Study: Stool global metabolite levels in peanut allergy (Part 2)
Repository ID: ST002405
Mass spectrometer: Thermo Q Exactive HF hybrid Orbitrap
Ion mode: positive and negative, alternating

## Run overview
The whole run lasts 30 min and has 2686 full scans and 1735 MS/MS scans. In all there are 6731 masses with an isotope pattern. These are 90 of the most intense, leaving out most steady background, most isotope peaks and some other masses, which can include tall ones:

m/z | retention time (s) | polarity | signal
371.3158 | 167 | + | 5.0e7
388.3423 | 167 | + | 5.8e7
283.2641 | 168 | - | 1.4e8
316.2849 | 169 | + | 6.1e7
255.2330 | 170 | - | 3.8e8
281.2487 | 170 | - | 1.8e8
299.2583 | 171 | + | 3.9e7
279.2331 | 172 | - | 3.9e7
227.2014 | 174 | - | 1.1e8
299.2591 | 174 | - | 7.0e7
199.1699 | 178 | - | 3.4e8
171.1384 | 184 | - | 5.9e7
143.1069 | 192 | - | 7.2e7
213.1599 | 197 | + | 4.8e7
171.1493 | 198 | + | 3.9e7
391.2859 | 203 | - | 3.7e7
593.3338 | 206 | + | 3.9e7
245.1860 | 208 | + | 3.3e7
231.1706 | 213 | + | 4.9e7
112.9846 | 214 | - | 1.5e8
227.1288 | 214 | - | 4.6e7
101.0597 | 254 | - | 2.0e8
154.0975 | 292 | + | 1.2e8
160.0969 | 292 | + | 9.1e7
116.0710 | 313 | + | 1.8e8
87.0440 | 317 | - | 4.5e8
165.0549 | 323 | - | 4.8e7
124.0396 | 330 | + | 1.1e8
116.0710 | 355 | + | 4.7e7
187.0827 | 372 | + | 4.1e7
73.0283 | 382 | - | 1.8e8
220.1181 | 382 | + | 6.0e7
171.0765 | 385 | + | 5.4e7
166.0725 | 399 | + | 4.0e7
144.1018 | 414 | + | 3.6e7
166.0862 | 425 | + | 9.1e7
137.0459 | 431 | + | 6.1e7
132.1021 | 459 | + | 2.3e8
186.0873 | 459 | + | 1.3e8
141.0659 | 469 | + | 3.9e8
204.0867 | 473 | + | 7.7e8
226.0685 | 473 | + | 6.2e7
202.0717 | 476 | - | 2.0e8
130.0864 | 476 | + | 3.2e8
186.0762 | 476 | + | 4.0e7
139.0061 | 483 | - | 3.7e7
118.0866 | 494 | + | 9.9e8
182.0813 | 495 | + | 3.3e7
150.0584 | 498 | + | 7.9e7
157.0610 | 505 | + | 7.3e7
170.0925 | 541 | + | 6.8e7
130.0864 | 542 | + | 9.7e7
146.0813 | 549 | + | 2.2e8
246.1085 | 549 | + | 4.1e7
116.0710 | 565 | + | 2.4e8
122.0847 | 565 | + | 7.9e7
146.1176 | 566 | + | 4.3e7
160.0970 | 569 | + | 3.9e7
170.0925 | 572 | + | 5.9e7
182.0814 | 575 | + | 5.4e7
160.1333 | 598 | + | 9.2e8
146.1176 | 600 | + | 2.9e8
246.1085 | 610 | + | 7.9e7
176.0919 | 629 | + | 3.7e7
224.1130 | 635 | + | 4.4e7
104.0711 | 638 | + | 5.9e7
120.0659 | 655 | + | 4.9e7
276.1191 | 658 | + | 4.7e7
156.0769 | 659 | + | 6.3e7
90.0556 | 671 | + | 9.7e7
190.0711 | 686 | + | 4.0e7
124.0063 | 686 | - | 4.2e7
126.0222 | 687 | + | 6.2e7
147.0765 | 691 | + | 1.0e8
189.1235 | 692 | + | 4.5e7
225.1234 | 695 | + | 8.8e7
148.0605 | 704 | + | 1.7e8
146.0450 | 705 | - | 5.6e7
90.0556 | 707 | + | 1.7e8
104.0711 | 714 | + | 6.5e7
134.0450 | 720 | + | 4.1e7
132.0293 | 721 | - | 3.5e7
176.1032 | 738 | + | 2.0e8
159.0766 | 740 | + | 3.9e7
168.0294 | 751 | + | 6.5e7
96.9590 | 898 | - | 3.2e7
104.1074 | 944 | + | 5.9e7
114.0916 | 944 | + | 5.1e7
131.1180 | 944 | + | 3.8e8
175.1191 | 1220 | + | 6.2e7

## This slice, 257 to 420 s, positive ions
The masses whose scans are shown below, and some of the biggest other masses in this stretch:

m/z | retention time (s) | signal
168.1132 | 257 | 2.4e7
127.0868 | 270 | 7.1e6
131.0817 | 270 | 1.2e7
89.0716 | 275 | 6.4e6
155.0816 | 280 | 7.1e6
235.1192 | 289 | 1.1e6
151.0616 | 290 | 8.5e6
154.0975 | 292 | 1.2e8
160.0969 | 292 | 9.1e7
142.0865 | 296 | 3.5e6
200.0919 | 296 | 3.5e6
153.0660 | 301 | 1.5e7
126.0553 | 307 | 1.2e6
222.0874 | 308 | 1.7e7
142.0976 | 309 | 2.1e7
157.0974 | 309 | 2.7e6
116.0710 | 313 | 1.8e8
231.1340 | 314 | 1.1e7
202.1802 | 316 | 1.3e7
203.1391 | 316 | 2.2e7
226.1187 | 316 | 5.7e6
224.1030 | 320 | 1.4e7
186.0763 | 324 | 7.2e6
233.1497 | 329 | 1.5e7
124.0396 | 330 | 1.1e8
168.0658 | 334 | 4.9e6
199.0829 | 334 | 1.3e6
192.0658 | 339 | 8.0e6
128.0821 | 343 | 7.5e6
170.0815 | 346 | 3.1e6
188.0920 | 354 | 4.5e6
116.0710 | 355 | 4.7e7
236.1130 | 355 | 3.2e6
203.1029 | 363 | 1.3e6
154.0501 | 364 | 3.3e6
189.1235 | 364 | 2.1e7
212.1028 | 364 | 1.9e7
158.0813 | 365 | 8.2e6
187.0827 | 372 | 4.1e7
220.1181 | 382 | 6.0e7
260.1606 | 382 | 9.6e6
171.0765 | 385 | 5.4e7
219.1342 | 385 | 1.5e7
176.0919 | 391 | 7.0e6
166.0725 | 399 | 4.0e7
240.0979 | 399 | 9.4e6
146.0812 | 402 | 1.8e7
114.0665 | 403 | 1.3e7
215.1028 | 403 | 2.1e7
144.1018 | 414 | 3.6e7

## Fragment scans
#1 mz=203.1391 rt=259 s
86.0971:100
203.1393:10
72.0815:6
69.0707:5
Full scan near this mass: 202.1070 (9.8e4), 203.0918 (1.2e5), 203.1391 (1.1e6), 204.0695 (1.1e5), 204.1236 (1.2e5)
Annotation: Likely formula C9H18N2O3 ([M+H]+, ion C9H19N2O3+). Confidence 0.93. Class: Carboxylic acids and derivatives.
Possible structures for C9H18N2O3 [M+H]+ (probability):
  13% Ala-Ile, CCC(C)C(NC(=O)C(C)N)C(=O)O
  4% Ala-Leu, CC(C)CC(NC(=O)C(C)N)C(=O)O
  83% none of these
Peak assignments:
  203.1393 precursor
  86.0971 C5H12N+
  72.0815 C4H10N+
  69.0707 C5H9+

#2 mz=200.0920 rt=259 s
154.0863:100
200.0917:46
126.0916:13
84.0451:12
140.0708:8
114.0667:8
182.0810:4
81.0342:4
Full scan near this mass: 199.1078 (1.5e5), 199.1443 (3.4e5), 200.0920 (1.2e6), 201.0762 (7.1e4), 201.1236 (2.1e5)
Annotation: The ion is C9H14NO4+. Confidence 1.00. Class: Carboxylic acids and derivatives.
Peak assignments:
  200.0917 precursor
  182.0810 C9H12NO3+ (H2O lost)
  154.0863 C8H12NO2+ (CH2O2 lost)
  140.0708 C7H10NO2+ (C2H4O2 lost)
  126.0916 C7H12NO+ (C2H2O3 lost)
  84.0451 C4H6NO+
  81.0342 C5H5O+

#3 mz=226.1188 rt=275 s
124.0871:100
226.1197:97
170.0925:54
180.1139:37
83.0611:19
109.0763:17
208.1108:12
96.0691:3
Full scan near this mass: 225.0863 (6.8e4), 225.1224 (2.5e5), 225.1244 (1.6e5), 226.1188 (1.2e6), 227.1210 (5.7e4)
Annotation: Tentative composition C10H16N3O3+. Confidence 0.87. Class: Carboxylic acids and derivatives.
Peak assignments:
  226.1197 precursor
  180.1139 C9H14N3O+ (CH2O2 lost)
  170.0925 C7H12N3O2+ (C3H4O lost)
  124.0871 C6H10N3+
  109.0763 C6H9N2+
  83.0611 C4H7N2+

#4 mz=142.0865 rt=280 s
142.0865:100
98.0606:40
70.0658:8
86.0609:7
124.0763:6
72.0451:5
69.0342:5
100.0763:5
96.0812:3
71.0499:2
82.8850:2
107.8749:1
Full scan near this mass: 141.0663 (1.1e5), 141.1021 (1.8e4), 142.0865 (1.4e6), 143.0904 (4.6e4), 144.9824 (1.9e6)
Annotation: The ion is C7H12NO2+. Confidence 1.00.
Peak assignments:
  142.0865 precursor
  124.0763 C7H10NO+ (H2O lost)
  100.0763 C5H10NO+ (C2H2O lost)
  98.0606 C5H8NO+ (C2H4O lost)
  96.0812 C6H10N+ (CH2O2 lost)
  86.0609 C4H8NO+ (C3H4O lost)
  72.0451 C3H6NO+ (C4H6O lost)
  71.0499 C4H7O+ (C3H5NO lost)
  70.0658 C4H8N+ (C3H4O2 lost)
  69.0342 C4H5O+ (C3H7NO lost)

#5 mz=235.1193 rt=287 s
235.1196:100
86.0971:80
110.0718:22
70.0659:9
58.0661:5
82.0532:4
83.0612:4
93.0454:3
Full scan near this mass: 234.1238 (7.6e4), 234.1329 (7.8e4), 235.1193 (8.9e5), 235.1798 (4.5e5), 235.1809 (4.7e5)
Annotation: Tentatively Cyclo(his-pro), O=C1C(Cc2cnc[nH]2)N=C(O)C2CCCN12 (C11H14N4O2, [M+H]+). Confidence 0.55. Class: Carboxylic acids and derivatives. The spectrum may be mixed.
Possible structures for C11H14N4O2 [M+H]+ (probability):
  55% Cyclo(his-pro), O=C1C(Cc2cnc[nH]2)N=C(O)C2CCCN12
  4% O=C1NC(Cc2ncc[nH]2)C(=O)N2CCCC12
  41% none of these
Peak assignments:
  235.1196 precursor
  110.0718 C5H8N3+
  93.0454 C5H5N2+
  86.0971 C5H12N+
  83.0612 C4H7N2+
  70.0659 C4H8N+
  58.0661 C3H8N+

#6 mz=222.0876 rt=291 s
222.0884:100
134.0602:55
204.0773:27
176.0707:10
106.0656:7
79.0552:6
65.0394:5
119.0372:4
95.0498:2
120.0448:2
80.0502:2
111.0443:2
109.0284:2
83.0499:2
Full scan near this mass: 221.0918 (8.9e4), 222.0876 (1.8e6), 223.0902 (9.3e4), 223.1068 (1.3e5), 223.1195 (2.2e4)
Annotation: Tentative composition C10H12N3O3+. Confidence 0.64.
Peak assignments:
  222.0884 precursor
  204.0773 C10H10N3O2+ (H2O lost)
  134.0602 C8H8NO+ (C2H4N2O2 lost)
  120.0448 C7H6NO+
  106.0656 C7H8N+
  95.0498 C6H7O+
  80.0502 C5H6N+
  79.0552 C6H7+
  65.0394 C5H5+

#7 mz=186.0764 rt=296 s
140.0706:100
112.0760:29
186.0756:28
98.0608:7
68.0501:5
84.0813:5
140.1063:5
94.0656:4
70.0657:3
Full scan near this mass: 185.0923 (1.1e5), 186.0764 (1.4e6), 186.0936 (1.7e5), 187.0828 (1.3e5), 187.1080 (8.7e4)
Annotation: Likely formula C8H11NO4 ([M+H]+, ion C8H12NO4+). Confidence 0.87.
Possible structures for C8H11NO4 [M+H]+ (probability):
  9% CC(=O)CN1C(=O)CCC1C(=O)O (in silico)
  5% 1-(2-oxopropanoyl)pyrrolidine-2-carboxylic acid, CC(=O)C(=O)N1CCCC1C(=O)O
  86% none of these
Peak assignments:
  186.0756 precursor
  140.0706 C7H10NO2+ (CH2O2 lost)
  112.0760 C6H10NO+ (C2H2O3 lost)
  98.0608 C5H8NO+ (C3H4O3 lost)
  84.0813 C5H10N+
  68.0501 C4H6N+

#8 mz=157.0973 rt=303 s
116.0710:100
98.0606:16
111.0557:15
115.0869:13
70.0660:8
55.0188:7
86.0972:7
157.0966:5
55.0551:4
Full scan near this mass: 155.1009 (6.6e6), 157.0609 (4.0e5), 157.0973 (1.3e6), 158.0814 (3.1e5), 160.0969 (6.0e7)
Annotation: The ion is C7H13N2O2+. Confidence 1.00.
Peak assignments:
  157.0966 precursor
  116.0710 C5H10NO2+ (C2H3N lost)
  115.0869 C5H11N2O+ (C2H2O lost)
  111.0557 C5H7N2O+ (C2H6O lost)
  98.0606 C5H8NO+ (C2H5NO lost)
  86.0972 C5H12N+ (C2HNO2 lost)
  70.0660 C4H8N+ (C3H5NO2 lost)
  55.0551 C4H7+
  55.0188 C3H3O+

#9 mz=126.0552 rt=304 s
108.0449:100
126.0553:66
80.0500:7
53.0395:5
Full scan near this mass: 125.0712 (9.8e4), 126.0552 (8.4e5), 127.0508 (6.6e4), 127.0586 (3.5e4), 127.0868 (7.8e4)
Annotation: Likely formula C6H7NO2 ([M+H]+, ion C6H8NO2+). Confidence 0.96. Class: Pyridines and derivatives.
Peak assignments:
  126.0553 precursor
  108.0449 C6H6NO+ (H2O lost)
  80.0500 C5H6N+ (CH2O2 lost)
  53.0395 C4H5+ (C2H3NO2 lost)

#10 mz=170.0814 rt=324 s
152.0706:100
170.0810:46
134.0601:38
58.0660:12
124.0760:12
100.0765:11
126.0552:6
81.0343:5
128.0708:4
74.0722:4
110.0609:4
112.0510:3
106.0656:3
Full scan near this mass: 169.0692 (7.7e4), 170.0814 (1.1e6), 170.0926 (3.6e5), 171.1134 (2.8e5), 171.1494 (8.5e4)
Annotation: C8H11NO3, [M+H]+: pyridoxine or an isomer (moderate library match). Cc1ncc(CO)c(CO)c1O. Class: Organoheterocyclic compounds > Pyridines and derivatives.
Peak assignments:
  170.0810 precursor
  152.0706 C8H10NO2+ (H2O lost)
  134.0601 C8H8NO+ (2 H2O lost)
  124.0760 C7H10NO+ (CH2O2 lost)
  106.0656 C7H8N+ (CH2O2 + H2O lost)

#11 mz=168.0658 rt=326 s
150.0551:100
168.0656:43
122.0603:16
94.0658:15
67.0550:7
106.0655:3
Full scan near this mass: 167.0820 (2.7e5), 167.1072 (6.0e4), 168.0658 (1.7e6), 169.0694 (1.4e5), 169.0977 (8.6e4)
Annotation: Likely formula C8H9NO3 ([M+H]+, ion C8H10NO3+). Confidence 1.00. Class: Pyridines and derivatives.
Possible structures for C8H9NO3 [M+H]+ (probability):
  15% Pyridoxal, Cc1ncc(CO)c(C=O)c1O
  85% none of these
Peak assignments:
  168.0656 precursor
  150.0551 C8H8NO2+ (H2O lost)
  122.0603 C7H8NO+ (CH2O2 lost)
  94.0658 C6H8N+ (C2H2O3 lost)
  67.0550 C5H7+

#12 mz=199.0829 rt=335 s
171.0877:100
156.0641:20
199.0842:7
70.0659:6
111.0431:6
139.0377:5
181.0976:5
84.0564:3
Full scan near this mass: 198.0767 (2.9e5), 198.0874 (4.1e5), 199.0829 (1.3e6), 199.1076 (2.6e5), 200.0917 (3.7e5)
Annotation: Likely formula C7H10N4O3 ([M+H]+, ion C7H11N4O3+). Confidence 0.95.
Possible structures for C7H10N4O3 [M+H]+ (probability):
  4% CNc1[nH]c(=O)[nH]c(=O)c1N(C)C=O
  4% CN(C=O)c1c(N)[nH]c(=O)n(C)c1=O
  4% 6-Amino-5-(N-methylformylamino)-1-methyluracil, CN(C=O)c1c(N)n(C)c(=O)[nH]c1=O
  88% none of these
Peak assignments:
  199.0842 precursor
  171.0877 C6H11N4O2+ (CO lost)
  156.0641 C5H8N4O2+•
  70.0659 C4H8N+

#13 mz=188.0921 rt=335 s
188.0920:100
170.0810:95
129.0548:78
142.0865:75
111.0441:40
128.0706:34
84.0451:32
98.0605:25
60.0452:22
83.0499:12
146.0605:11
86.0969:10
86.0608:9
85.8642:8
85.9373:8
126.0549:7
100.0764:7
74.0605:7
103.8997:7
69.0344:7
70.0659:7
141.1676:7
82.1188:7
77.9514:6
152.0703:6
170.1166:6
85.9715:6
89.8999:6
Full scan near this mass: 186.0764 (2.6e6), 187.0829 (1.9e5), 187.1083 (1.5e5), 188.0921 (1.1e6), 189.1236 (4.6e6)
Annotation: The ion is C8H14NO4+. Confidence 0.99.
Peak assignments:
  188.0920 precursor
  170.0810 C8H12NO3+ (H2O lost)
  152.0703 C8H10NO2+ (2 H2O lost)
  142.0865 C7H12NO2+ (CH2O2 lost)
  129.0548 C6H9O3+ (C2H5NO lost)
  128.0706 C6H10NO2+ (C2H4O2 lost)
  126.0549 C6H8NO2+ (C2H6O2 lost)
  111.0441 C6H7O2+ (C2H7NO2 lost)
  100.0764 C5H10NO+ (C3H4O3 lost)
  98.0605 C5H8NO+ (C3H6O3 lost)
  86.0969 C5H12N+
  86.0608 C4H8NO+
  84.0451 C4H6NO+
  83.0499 C5H7O+
  74.0605 C3H8NO+
  70.0659 C4H8N+
  69.0344 C4H5O+
  60.0452 C2H6NO+

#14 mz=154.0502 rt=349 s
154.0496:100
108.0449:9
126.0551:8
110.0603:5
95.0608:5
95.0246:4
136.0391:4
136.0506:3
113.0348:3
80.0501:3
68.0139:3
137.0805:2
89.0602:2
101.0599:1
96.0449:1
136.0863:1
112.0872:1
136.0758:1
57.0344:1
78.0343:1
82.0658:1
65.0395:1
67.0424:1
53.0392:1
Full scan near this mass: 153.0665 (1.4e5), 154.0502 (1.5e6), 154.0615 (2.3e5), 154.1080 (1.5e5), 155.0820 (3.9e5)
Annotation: Likely formula C7H7NO3 ([M+H]+, ion C7H8NO3+). Confidence 0.91.
Possible structures for C7H7NO3 [M+H]+ (probability):
  36% 5-Aminosalicylic acid, Nc1ccc(O)c(C(=O)O)c1
  5% 5-hydroxy-6-methylpyridine-3-carboxylic acid, Cc1ncc(C(=O)O)cc1O
  59% none of these
Peak assignments:
  154.0496 precursor
  136.0391 C7H6NO2+ (H2O lost)
  126.0551 C6H8NO2+ (CO lost)
  110.0603 C6H8NO+ (CO2 lost)
  108.0449 C6H6NO+ (CH2O2 lost)
  96.0449 C5H6NO+ (C2H2O2 lost)
  82.0658 C5H8N+ (C2O3 lost)
  80.0501 C5H6N+ (C2H2O3 lost)
  78.0343 C5H4N+ (C2H4O3 lost)
  68.0139 C3H2NO+ (C4H6O2 lost)
  65.0395 C5H5+ (C2H3NO3 lost)
  57.0344 C3H5O+ (C4H3NO2 lost)
  53.0392 C4H5+

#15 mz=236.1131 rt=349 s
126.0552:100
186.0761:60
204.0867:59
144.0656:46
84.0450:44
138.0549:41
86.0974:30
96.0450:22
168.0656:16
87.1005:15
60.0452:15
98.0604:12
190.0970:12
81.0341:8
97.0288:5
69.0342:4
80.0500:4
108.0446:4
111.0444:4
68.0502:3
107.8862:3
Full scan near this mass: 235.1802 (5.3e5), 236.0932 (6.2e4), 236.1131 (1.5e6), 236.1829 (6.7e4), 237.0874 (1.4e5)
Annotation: [M+H]+ of C9H17NO6; probably Methyl 2-acetamido-2-deoxy-glucopyranoside, COC1OC(CO)C(O)C(O)C1NC(C)=O or a near isomer. Confidence 0.83. Class: Organooxygen compounds.
Possible structures for C9H17NO6 [M+H]+ (probability):
  25% Methyl 2-acetamido-2-deoxy-glucopyranoside, COC1OC(CO)C(O)C(O)C1NC(C)=O
  4% COC1OC(CO)C(O)C(NC(C)=O)C1O
  3% COC1OC(C(O)CO)C(O)C1NC(C)=O
  68% none of these
Peak assignments:
  204.0867 C8H14NO5+ (CH4O lost)
  186.0761 C8H12NO4+
  168.0656 C8H10NO3+
  144.0656 C6H10NO3+ (C3H8O3 lost)
  138.0549 C7H8NO2+
  126.0552 C6H8NO2+
  98.0604 C5H8NO+
  97.0288 C5H5O2+
  96.0450 C5H6NO+
  86.0974 C5H12N+
  84.0450 C4H6NO+
  81.0341 C5H5O+
  60.0452 C2H6NO+

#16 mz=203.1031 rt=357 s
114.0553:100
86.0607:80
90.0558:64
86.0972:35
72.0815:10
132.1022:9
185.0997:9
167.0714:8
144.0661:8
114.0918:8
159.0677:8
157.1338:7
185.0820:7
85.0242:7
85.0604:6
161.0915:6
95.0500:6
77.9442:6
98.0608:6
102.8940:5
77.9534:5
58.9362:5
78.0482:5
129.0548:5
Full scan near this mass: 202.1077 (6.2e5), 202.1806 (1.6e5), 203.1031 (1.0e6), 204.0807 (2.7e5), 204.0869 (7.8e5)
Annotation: Likely formula C8H14N2O4 ([M+H]+, ion C8H15N2O4+). Confidence 0.94. Class: Carboxylic acids and derivatives.
Possible structures for C8H14N2O4 [M+H]+ (probability):
  51% 2-[[(2S)-2-acetamidopropanoyl]amino]propanoic acid, CC(=O)NC(C)C(=O)NC(C)C(=O)O
  49% none of these
Peak assignments:
  161.0915 C6H13N2O3+ (C2H2O lost)
  144.0661 C6H10NO3+ (C2H5NO lost)
  132.1022 C6H14NO2+ (C2HNO2 lost)
  129.0548 C6H9O3+ (C2H6N2O lost)
  114.0918 C6H12NO+ (C2H3NO3 lost)
  114.0553 C5H8NO2+ (C3H7NO2 lost)
  98.0608 C5H8NO+
  95.0500 C6H7O+
  90.0558 C3H8NO2+
  86.0972 C5H12N+
  86.0607 C4H8NO+
  72.0815 C4H10N+

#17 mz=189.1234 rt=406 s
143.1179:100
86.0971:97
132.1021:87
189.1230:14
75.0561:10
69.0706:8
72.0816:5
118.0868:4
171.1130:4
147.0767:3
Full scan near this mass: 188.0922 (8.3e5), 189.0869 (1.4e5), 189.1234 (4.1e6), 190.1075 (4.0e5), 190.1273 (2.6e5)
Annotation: Likely formula C8H16N2O3 ([M+H]+, ion C8H17N2O3+). Confidence 0.97. Class: Carboxylic acids and derivatives.
Possible structures for C8H16N2O3 [M+H]+ (probability):
  15% Gly-Ile, CCC(C)C(NC(=O)CN)C(=O)O
  12% Gly-Leu, CC(C)CC(NC(=O)CN)C(=O)O
  73% none of these
Peak assignments:
  189.1230 precursor
  143.1179 C7H15N2O+ (CH2O2 lost)
  132.1021 C6H14NO2+ (C2H3NO lost)
  118.0868 C5H12NO2+ (C3H5NO lost)
  86.0971 C5H12N+
  75.0561 C2H7N2O+
  72.0816 C4H10N+
  69.0706 C5H9+

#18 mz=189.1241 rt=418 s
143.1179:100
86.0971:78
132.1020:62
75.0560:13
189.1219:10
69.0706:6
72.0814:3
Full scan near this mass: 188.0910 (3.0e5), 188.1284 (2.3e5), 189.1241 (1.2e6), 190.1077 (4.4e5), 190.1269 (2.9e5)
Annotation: [M+H]+ of Gly-Ile (C8H16N2O3); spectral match. OC(=O)C(N=C(O)CN)C(C)CC The isomer Gly-Leu (CC(C)CC(NC(=O)CN)C(=O)O) fits about as well. Belongs to Organic acids and derivatives / Carboxylic acids and derivatives.
Peak assignments:
  189.1219 precursor
  143.1179 C7H15N2O+ (CH2O2 lost)
  132.1020 C6H14NO2+ (C2H3NO lost)
  86.0971 C5H12N+
  75.0560 C2H7N2O+
  69.0706 C5H9+

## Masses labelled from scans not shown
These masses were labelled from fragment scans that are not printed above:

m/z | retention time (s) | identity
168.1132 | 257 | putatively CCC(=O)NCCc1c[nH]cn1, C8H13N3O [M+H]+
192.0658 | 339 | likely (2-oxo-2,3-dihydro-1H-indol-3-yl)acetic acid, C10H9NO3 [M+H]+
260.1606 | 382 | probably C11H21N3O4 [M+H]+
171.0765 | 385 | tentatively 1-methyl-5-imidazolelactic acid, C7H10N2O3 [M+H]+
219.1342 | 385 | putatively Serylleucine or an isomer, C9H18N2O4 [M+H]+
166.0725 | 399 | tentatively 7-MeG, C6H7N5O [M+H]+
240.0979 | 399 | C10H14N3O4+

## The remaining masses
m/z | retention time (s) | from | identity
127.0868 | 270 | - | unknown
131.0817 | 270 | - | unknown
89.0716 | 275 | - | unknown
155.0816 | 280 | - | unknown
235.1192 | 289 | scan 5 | tentatively Cyclo(his-pro), C11H14N4O2 [M+H]+ (the spectrum may be mixed)
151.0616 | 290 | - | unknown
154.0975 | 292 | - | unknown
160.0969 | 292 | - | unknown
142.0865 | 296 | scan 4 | C7H12NO2+
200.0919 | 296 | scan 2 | C9H14NO4+
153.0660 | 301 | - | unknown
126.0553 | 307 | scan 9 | probably C6H7NO2 [M+H]+
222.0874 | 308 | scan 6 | tentatively C10H12N3O3+
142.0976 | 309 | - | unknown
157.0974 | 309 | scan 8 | C7H13N2O2+
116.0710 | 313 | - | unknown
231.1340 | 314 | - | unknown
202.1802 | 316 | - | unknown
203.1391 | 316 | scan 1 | probably C9H18N2O3 [M+H]+
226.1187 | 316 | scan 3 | tentatively C10H16N3O3+
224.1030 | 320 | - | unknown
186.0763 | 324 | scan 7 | probably C8H11NO4 [M+H]+
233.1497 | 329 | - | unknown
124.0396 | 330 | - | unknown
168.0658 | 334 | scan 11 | probably C8H9NO3 [M+H]+
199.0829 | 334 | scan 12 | probably C7H10N4O3 [M+H]+
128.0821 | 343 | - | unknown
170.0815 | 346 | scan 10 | tentatively pyridoxine or an isomer, C8H11NO3 [M+H]+
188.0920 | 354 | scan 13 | C8H14NO4+
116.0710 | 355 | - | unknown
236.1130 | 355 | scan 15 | likely Methyl 2-acetamido-2-deoxy-glucopyranoside or an isomer, C9H17NO6 [M+H]+
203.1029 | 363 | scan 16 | probably C8H14N2O4 [M+H]+
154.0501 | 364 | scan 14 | probably C7H7NO3 [M+H]+
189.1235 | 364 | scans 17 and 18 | putatively Gly-Ile or an isomer, C8H16N2O3 [M+H]+
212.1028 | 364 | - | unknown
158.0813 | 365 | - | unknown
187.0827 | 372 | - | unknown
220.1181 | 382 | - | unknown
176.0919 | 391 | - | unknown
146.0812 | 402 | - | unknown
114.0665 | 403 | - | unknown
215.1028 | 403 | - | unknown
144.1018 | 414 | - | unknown